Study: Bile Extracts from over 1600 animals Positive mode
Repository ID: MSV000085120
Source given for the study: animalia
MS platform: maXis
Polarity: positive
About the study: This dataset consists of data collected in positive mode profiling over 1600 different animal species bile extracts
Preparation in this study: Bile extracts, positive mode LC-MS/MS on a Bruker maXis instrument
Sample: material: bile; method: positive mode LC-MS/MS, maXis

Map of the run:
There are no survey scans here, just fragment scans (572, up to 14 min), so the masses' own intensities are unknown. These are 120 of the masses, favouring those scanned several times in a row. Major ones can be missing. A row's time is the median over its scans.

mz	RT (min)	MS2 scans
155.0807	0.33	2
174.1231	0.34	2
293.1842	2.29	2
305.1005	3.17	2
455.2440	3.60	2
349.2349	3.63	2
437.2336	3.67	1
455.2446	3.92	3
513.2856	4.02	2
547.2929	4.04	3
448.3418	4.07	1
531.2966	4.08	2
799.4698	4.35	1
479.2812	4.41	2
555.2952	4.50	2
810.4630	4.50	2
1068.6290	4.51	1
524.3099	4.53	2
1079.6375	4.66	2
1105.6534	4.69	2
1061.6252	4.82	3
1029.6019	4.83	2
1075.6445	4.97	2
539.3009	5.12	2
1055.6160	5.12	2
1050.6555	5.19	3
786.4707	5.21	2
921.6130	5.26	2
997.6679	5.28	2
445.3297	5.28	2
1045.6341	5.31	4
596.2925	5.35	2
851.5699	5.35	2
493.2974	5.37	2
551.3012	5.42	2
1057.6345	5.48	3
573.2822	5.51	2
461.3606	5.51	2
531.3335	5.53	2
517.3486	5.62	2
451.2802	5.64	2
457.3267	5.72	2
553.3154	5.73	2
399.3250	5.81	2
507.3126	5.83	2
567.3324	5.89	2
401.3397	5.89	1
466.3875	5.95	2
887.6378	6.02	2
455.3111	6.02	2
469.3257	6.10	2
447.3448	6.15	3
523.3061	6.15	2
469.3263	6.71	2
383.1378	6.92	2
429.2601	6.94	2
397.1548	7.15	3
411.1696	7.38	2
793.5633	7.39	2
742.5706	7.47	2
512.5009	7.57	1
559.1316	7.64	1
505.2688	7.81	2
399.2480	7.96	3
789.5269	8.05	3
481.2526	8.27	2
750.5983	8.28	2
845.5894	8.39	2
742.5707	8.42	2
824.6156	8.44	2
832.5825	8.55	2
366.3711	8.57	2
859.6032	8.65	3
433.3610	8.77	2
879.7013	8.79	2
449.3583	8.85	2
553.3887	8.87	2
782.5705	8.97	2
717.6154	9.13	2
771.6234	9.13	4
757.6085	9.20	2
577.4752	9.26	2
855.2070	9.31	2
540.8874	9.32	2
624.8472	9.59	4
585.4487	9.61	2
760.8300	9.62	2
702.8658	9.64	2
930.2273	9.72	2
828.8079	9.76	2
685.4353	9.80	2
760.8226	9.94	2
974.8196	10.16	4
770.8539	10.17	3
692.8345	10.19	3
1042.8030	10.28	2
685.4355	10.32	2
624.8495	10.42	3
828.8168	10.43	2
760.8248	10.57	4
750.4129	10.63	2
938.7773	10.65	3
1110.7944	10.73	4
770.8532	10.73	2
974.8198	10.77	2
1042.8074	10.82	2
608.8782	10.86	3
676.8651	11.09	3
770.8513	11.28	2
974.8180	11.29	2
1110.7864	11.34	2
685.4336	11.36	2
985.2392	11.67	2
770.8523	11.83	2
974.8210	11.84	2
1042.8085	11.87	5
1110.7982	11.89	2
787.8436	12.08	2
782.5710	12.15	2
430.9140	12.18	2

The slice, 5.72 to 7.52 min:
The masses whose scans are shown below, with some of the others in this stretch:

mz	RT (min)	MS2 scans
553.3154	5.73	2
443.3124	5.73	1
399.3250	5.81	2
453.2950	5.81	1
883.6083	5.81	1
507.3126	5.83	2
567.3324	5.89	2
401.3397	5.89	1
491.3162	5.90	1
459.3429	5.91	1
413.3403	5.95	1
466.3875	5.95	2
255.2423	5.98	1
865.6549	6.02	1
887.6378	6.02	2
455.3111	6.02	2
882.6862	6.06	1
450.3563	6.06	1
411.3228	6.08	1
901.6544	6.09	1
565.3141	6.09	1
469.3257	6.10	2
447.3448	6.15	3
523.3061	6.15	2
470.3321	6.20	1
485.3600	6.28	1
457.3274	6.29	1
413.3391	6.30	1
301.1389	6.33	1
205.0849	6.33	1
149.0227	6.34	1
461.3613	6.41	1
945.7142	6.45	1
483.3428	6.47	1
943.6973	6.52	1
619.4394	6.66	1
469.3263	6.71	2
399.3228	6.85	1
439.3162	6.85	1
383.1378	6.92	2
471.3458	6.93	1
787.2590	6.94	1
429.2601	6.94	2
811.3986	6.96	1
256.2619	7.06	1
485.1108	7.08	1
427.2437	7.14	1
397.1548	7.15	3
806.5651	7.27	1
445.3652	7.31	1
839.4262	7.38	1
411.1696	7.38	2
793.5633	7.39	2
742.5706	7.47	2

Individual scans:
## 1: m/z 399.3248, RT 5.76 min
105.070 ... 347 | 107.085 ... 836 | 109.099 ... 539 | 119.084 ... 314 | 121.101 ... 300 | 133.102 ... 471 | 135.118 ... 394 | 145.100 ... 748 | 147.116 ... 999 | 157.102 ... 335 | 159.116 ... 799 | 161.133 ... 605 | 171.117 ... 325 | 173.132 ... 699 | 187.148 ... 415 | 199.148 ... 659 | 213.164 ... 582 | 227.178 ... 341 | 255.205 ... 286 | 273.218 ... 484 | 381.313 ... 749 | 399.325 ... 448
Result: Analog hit: Latimerol | CC(CCCC(CO)CO)C1CCC2C3C(O)CC4CC(O)CCC4(C)C3CC(O)C12C | [M+H-2H2O]+ | delta -18.0106 | -H2O. (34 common, 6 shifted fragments) That gives C27H43O2+.
Peak assignments:
  399.325: C27H43O2+ (precursor)
  381.313: C27H41O+
  273.218: C19H29O+
  227.178: C17H23+
  213.164: C16H21+
  199.148: C15H19+
  187.148: C14H19+
  173.132: C13H17+
  171.117: C13H15+
  161.133: C12H17+
  159.116: C12H15+
  157.102: C12H13+
  147.116: C11H15+
  145.100: C11H13+
  135.118: C10H15+
  133.102: C10H13+
  121.101: C9H13+
  107.085: C8H11+
  105.070: C8H9+

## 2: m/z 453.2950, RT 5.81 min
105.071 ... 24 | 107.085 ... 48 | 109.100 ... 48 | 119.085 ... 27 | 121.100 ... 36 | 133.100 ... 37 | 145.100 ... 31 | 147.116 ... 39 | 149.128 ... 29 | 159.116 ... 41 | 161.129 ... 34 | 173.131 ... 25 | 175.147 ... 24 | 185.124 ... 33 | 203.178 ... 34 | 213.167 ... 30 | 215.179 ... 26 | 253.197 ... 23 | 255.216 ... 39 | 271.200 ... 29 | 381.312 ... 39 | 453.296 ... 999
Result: Ion formula probably C27H42NaO4+. This ion alone may not settle the call.
Peak assignments:
  453.296: C27H42NaO4+ (precursor)
  271.200: C17H28NaO+
  253.197: C19H25+
  159.116: C12H15+
  147.116: C11H15+
  119.085: C9H11+
  109.100: C8H13+
  107.085: C8H11+
  105.071: C8H9+

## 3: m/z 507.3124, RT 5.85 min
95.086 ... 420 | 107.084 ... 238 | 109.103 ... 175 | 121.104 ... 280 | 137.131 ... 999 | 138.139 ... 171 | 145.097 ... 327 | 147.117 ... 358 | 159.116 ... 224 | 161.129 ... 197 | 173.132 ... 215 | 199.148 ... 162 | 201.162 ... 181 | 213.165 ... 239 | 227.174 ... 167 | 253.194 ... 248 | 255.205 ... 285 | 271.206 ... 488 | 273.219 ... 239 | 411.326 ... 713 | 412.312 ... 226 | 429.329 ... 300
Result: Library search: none. Formula: undetermined. By mass alone: 147.117 C11H15+, 95.086 C7H11+.

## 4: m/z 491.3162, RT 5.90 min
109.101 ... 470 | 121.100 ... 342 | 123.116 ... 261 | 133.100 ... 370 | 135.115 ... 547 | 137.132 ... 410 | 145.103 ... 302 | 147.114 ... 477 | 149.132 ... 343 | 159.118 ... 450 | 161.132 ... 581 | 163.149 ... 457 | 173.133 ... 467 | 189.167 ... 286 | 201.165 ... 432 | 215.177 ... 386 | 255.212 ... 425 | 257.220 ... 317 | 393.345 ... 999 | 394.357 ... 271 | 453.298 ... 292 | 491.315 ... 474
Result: Ion formula probably C30H44NaO4+. This ion alone may not settle the call.
Peak assignments:
  491.315: C30H44NaO4+ (precursor)
  255.212: C19H27+
  201.165: C15H21+
  173.133: C13H17+
  163.149: C12H19+
  161.132: C12H17+
  159.118: C12H15+
  149.132: C11H17+
  137.132: C10H17+
  123.116: C9H15+
  109.101: C8H13+

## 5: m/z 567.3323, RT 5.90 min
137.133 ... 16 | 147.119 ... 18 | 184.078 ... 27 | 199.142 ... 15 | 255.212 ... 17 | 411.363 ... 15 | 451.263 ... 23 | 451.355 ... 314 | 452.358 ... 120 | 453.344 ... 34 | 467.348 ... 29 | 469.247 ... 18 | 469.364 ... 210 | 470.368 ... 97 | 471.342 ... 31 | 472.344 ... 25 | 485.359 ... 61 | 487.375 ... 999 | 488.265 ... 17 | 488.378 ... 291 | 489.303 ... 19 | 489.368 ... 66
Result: Ion formula probably C29H52NaO7S+.
Peak assignments:
  487.375: C29H52NaO4+
  485.359: C29H50NaO4+
  469.364: C29H50NaO3+
  451.355: C26H52NaO2S+

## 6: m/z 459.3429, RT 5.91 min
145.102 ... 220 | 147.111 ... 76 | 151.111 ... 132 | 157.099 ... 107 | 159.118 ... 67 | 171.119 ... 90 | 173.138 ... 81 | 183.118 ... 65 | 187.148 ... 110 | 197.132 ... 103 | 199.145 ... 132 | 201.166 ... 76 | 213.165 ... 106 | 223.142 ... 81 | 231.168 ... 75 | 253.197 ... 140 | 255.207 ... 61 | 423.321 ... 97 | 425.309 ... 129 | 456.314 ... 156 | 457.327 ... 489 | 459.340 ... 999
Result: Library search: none. Formula: undetermined. Precursor loses 2 H2O to 423.321. By mass alone: 147.111 C6H15N2O2+.

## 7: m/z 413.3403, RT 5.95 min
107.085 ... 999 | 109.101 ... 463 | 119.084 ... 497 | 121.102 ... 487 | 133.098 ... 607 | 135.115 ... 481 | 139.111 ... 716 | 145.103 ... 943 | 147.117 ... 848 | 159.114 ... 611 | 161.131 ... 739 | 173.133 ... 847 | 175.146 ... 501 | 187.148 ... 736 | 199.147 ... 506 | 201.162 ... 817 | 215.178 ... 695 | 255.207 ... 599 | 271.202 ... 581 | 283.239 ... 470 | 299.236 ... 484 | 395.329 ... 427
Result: Ion formula probably C28H45O2+. Likely class: Steroids and steroid derivatives.
Peak assignments:
  395.329: C28H43O+
  299.236: C21H31O+
  283.239: C21H31+
  215.178: C16H23+
  201.162: C15H21+
  199.147: C15H19+
  187.148: C14H19+
  173.133: C13H17+
  161.131: C12H17+
  147.117: C11H15+
  139.111: C9H15O+
  135.115: C10H15+
  121.102: C9H13+
  119.084: C9H11+
  109.101: C8H13+
  107.085: C8H11+

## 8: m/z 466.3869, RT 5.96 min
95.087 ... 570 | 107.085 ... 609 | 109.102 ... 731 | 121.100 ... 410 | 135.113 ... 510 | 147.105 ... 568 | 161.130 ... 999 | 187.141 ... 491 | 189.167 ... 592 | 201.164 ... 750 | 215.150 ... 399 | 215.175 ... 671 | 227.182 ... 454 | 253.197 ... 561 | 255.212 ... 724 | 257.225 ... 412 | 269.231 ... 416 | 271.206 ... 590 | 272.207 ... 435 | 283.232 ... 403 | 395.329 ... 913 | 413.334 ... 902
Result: Ion formula probably C28H52NO4+. Some main peaks are unassigned, so the spectrum may be mixed.

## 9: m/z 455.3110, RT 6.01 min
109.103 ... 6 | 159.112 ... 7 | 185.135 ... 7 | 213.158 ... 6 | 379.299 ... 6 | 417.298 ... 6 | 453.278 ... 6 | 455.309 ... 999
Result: Composition C27H44NaO4+; not identified further. This ion alone may not settle the call.

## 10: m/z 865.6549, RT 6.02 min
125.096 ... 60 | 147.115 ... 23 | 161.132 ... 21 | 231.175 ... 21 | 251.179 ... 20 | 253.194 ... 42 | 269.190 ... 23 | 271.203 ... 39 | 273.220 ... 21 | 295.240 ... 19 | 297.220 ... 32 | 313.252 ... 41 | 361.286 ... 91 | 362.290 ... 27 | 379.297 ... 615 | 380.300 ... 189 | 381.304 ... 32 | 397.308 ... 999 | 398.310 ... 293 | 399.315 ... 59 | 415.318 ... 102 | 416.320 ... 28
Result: Ion formula probably C54H89O8+. Likely class: Steroids and steroid derivatives.
Peak assignments:
  415.318: C27H43O3+
  397.308: C27H41O2+
  379.297: C27H39O+
  361.286: C27H37+
  313.252: C22H33O+
  253.194: C19H25+
  125.096: C8H13O+

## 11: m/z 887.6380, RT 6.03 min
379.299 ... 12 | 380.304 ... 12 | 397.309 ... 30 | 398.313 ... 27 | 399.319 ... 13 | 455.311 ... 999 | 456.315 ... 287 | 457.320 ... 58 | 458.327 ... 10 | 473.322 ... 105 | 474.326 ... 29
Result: Composition C54H88NaO8+; not identified further.

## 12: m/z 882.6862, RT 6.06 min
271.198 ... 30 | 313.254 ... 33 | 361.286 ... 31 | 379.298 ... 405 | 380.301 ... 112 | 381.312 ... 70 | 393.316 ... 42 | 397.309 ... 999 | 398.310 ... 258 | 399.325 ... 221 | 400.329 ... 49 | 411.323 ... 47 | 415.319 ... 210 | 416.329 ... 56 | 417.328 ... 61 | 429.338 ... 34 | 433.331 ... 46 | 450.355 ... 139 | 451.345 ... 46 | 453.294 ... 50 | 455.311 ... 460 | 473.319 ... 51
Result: Ion C54H92NO8+, likely [2M+NH4]+ of C27H44O4; structure open. Likely class: Steroids and steroid derivatives. This ion alone may not settle the call.
Peak assignments:
  473.319: C36H41+
  455.311: C29H43O4+
  450.355: C27H48NO4+
  433.331: C27H45O4+
  416.329: C30H42N+
  415.319: C27H43O3+
  411.323: C28H43O2+
  399.325: C27H43O2+
  397.309: C27H41O2+
  393.316: C28H41O+
  381.312: C27H41O+
  379.298: C27H39O+

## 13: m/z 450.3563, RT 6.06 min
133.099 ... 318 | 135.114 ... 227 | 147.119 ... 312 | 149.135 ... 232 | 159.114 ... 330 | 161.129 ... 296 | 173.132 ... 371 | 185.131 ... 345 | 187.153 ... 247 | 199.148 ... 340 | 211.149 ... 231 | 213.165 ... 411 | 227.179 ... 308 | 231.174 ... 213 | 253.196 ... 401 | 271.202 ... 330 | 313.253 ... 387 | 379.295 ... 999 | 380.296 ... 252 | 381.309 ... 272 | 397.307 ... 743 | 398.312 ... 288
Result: Ion formula probably C27H48NO4+. Some main peaks are unassigned, so the spectrum may be mixed.

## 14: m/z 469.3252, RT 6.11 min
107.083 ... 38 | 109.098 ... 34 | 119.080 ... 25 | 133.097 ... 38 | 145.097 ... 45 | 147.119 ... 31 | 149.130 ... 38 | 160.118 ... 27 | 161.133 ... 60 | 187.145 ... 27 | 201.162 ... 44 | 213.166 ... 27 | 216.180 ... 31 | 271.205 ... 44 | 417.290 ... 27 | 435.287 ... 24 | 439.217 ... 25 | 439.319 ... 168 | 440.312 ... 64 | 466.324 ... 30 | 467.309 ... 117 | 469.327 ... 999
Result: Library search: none. Formula: undetermined. By mass alone: 161.133 C12H17+, 119.080 C4H11N2O2+.

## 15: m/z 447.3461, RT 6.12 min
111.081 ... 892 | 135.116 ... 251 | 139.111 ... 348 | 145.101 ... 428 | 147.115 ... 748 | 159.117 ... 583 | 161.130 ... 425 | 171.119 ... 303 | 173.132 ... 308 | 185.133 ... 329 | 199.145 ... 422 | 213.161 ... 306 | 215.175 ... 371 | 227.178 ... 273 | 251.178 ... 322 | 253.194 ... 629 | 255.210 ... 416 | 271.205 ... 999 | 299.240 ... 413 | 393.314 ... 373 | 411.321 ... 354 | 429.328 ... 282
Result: Composition C28H47O4+; not identified further.
Peak assignments:
  411.321: C28H43O2+
  393.314: C28H41O+
  271.205: C19H27O+
  255.210: C19H27+
  227.178: C17H23+
  213.161: C16H21+
  185.133: C14H17+
  173.132: C13H17+
  159.117: C12H15+
  145.101: C11H13+
  139.111: C9H15O+
  135.116: C10H15+
  111.081: C7H11O+

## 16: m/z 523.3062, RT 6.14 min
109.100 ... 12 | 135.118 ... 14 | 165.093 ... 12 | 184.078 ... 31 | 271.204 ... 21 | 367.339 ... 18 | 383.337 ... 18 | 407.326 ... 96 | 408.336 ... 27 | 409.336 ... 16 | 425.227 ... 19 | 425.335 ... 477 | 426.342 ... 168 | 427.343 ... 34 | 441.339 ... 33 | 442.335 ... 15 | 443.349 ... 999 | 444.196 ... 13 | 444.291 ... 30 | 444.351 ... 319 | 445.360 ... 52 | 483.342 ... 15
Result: Ion C27H48NaO6S+, likely [M+Na]+ of C27H48O6S; structure open.
Peak assignments:
  443.349: C27H48NaO3+
  425.335: C27H46NaO2+

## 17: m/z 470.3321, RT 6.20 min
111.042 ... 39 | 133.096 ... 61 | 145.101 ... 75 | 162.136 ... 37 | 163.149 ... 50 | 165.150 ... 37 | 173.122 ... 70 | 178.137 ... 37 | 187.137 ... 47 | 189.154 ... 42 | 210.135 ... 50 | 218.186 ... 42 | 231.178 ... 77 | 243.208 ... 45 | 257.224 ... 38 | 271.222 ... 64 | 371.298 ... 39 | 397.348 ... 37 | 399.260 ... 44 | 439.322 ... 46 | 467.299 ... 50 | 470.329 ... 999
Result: Ion formula probably C22H48NO9+. This ion alone may not settle the call.

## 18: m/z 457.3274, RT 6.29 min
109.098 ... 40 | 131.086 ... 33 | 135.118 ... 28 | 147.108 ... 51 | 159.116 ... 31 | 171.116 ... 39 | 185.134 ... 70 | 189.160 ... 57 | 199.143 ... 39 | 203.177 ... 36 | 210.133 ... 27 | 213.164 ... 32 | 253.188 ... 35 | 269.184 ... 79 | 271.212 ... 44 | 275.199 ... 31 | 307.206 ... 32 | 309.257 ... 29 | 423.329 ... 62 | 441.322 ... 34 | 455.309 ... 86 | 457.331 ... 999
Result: Ion formula probably C29H45O4+. A better scan would help confirm this.

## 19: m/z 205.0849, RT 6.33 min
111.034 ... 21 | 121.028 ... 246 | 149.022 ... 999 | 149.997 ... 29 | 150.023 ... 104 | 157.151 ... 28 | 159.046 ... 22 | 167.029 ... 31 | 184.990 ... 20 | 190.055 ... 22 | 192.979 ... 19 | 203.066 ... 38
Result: Composition C12H13O3+; not identified further. A better scan would help confirm this.
Peak assignments:
  149.022: C8H5O3+
  121.028: C7H5O2+

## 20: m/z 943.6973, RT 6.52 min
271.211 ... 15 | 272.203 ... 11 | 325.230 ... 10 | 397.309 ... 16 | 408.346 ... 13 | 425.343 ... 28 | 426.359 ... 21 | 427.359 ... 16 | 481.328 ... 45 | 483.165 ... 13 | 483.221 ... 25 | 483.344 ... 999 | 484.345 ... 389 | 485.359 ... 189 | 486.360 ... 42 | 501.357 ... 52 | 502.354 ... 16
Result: Ion formula probably C58H96NaO8+. This ion alone may not settle the call.

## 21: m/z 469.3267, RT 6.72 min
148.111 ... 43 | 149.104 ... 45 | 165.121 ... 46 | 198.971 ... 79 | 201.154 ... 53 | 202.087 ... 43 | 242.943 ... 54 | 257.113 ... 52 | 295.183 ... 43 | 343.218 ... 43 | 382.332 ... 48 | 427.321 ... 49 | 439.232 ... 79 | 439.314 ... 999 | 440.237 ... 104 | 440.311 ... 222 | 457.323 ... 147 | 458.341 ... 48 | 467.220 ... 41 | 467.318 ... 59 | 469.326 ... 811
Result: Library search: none. Candidate ion formulas, none certain: C25H45N2O6+ 0.11. Precursor loses CH2O to 439.314.

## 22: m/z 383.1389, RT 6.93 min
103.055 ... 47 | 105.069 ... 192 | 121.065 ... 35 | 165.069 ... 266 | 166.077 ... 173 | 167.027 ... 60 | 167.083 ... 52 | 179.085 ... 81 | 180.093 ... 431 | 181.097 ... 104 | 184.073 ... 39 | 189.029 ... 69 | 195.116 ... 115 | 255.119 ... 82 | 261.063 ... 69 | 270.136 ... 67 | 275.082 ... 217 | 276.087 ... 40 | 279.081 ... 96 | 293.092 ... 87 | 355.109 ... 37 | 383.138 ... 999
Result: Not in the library, but it fragments like Tri-o-tolyl phosphate (Cc1ccccc1OP(=O)(Oc1ccccc1C)Oc1ccccc1C) offset by +14.0157 = +CH2. (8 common, 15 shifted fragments) That gives C22H23O4P ([M+H]+). Treat the relationship as a lead only.
Peak assignments:
  383.138: C22H24O4P+ (precursor)
  293.092: C15H18O4P+
  279.081: C21H11O+
  275.082: C15H16O3P+
  255.119: C20H15+
  189.029: C7H10O4P+
  179.085: C14H11+
  165.069: C13H9+
  121.065: C8H9O+
  105.069: C8H9+

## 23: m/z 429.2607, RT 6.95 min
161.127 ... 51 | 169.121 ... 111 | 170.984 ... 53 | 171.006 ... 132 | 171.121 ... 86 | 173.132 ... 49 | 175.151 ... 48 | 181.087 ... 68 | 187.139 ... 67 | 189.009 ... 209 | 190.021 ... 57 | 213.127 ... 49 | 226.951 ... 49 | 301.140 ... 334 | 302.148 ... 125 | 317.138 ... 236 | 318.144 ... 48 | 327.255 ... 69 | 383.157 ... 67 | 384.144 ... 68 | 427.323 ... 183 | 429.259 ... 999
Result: Ion formula probably C24H38NaO5+.

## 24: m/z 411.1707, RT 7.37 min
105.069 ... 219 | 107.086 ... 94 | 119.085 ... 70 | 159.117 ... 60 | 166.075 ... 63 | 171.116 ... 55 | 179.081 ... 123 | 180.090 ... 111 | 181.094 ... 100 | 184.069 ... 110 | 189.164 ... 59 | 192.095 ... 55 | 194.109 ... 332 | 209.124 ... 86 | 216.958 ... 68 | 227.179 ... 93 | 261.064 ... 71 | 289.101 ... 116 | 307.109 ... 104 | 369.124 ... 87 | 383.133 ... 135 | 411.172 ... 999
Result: Ion C24H28O4P+, likely [M+H]+ of C24H27O4P; structure open. Likely class: Organic phosphoric acids and derivatives.
Peak assignments:
  411.172: C24H28O4P+ (precursor)
  369.124: C21H22O4P+
  289.101: C23H13+
  227.179: C17H23+
  189.164: C14H21+
  171.116: C13H15+
  159.117: C12H15+
  119.085: C9H11+
  107.086: C8H11+
  105.069: C8H9+
Chance of each structure for C24H27O4P [M+H]+:
  Trixylyl phosphate, Cc1cc(C)cc(OP(=O)(Oc2ccc(C)cc2C)Oc2cccc(C)c2C)c1 14%
  tris(2,4-dimethylphenyl) phosphate, Cc1ccc(OP(=O)(Oc2ccc(C)cc2C)Oc2ccc(C)cc2C)c(C)c1 9%
  tris(2,3-dimethylphenyl) phosphate, Cc1cccc(OP(=O)(Oc2cccc(C)c2C)Oc2cccc(C)c2C)c1C 7%
  not listed 70%

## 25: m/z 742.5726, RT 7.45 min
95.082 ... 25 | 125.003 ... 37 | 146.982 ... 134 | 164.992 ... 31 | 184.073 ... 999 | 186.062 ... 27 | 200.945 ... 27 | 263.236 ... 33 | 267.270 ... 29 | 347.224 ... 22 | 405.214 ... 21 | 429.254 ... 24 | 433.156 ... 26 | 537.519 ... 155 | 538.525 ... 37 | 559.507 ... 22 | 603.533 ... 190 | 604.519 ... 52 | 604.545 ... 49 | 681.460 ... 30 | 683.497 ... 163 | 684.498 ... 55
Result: Likely the lipid PC O-34:3 (C42H80NO7P, [M+H]+).
Peak assignments:
  683.497: C39H72O7P+
  603.533: C39H71O4+
  184.073: C5H15NO4P+

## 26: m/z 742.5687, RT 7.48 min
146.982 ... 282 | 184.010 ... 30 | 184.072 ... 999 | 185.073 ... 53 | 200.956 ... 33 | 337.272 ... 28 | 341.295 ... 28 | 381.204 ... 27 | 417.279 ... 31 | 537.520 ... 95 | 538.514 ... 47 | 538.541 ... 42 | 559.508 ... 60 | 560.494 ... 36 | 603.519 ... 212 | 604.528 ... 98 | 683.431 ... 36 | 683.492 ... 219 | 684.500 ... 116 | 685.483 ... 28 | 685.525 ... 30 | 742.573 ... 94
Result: Likely the lipid PC O-34:3 (C42H80NO7P, [M+H]+).
Peak assignments:
  742.573: C42H81NO7P+ (precursor)
  684.500: C38H71NO7P+
  604.528: C38H70NO4+
  559.508: C37H67O3+
  537.520: C35H69O3+
  184.072: C5H15NO4P+

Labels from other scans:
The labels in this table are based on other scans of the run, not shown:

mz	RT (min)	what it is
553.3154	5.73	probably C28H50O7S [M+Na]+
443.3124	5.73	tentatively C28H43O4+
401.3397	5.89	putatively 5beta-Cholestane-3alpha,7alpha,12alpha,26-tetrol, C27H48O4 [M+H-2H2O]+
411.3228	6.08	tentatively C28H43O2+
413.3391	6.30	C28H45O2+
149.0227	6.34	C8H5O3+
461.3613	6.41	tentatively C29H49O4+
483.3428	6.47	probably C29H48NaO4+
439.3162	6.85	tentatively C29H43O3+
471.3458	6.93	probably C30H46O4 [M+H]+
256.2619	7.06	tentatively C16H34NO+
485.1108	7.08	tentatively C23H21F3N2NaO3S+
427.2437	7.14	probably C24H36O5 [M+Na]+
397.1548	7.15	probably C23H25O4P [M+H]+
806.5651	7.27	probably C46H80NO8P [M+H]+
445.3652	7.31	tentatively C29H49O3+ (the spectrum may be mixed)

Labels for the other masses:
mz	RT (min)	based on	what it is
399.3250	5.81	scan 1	C27H43O2+
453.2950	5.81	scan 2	tentatively C27H42NaO4+
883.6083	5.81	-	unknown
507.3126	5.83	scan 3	unknown
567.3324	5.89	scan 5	tentatively C29H52NaO7S+
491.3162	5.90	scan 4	tentatively C30H44NaO4+
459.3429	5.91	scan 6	unknown
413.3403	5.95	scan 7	tentatively C28H45O2+
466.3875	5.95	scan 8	tentatively C28H52NO4+ (the spectrum may be mixed)
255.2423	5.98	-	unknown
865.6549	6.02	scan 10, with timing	probably [2M+H]+ of the molecule that gives 882.6862 (C27H44O4)
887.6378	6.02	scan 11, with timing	probably [2M+Na]+ of the molecule that gives 882.6862 (C27H44O4)
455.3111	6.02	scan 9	probably C27H44NaO4+
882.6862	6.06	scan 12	probably C27H44O4 [2M+NH4]+
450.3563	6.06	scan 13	tentatively C27H48NO4+ (the spectrum may be mixed)
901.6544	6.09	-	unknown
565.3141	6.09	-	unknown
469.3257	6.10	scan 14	unknown
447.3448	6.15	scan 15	C28H47O4+
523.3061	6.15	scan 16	probably C27H48O6S [M+Na]+
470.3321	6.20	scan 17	tentatively C22H48NO9+
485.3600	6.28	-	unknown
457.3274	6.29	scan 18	tentatively C29H45O4+
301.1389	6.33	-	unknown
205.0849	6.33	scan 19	probably C12H13O3+
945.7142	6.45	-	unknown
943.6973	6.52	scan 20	tentatively C58H96NaO8+
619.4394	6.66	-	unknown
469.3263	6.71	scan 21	unknown
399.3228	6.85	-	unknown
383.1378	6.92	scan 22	probably C22H23O4P [M+H]+
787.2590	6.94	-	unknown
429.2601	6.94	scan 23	tentatively C24H38NaO5+
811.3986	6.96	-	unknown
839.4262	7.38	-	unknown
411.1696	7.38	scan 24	probably C24H27O4P [M+H]+
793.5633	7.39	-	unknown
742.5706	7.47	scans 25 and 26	likely PC O-34:3, C42H80NO7P [M+H]+

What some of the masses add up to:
- At 6.06 min, 3 masses probably come from one molecule, C27H44O4: 882.6862 [2M+NH4]+, 865.6549 [2M+H]+ and 887.6378 [2M+Na]+.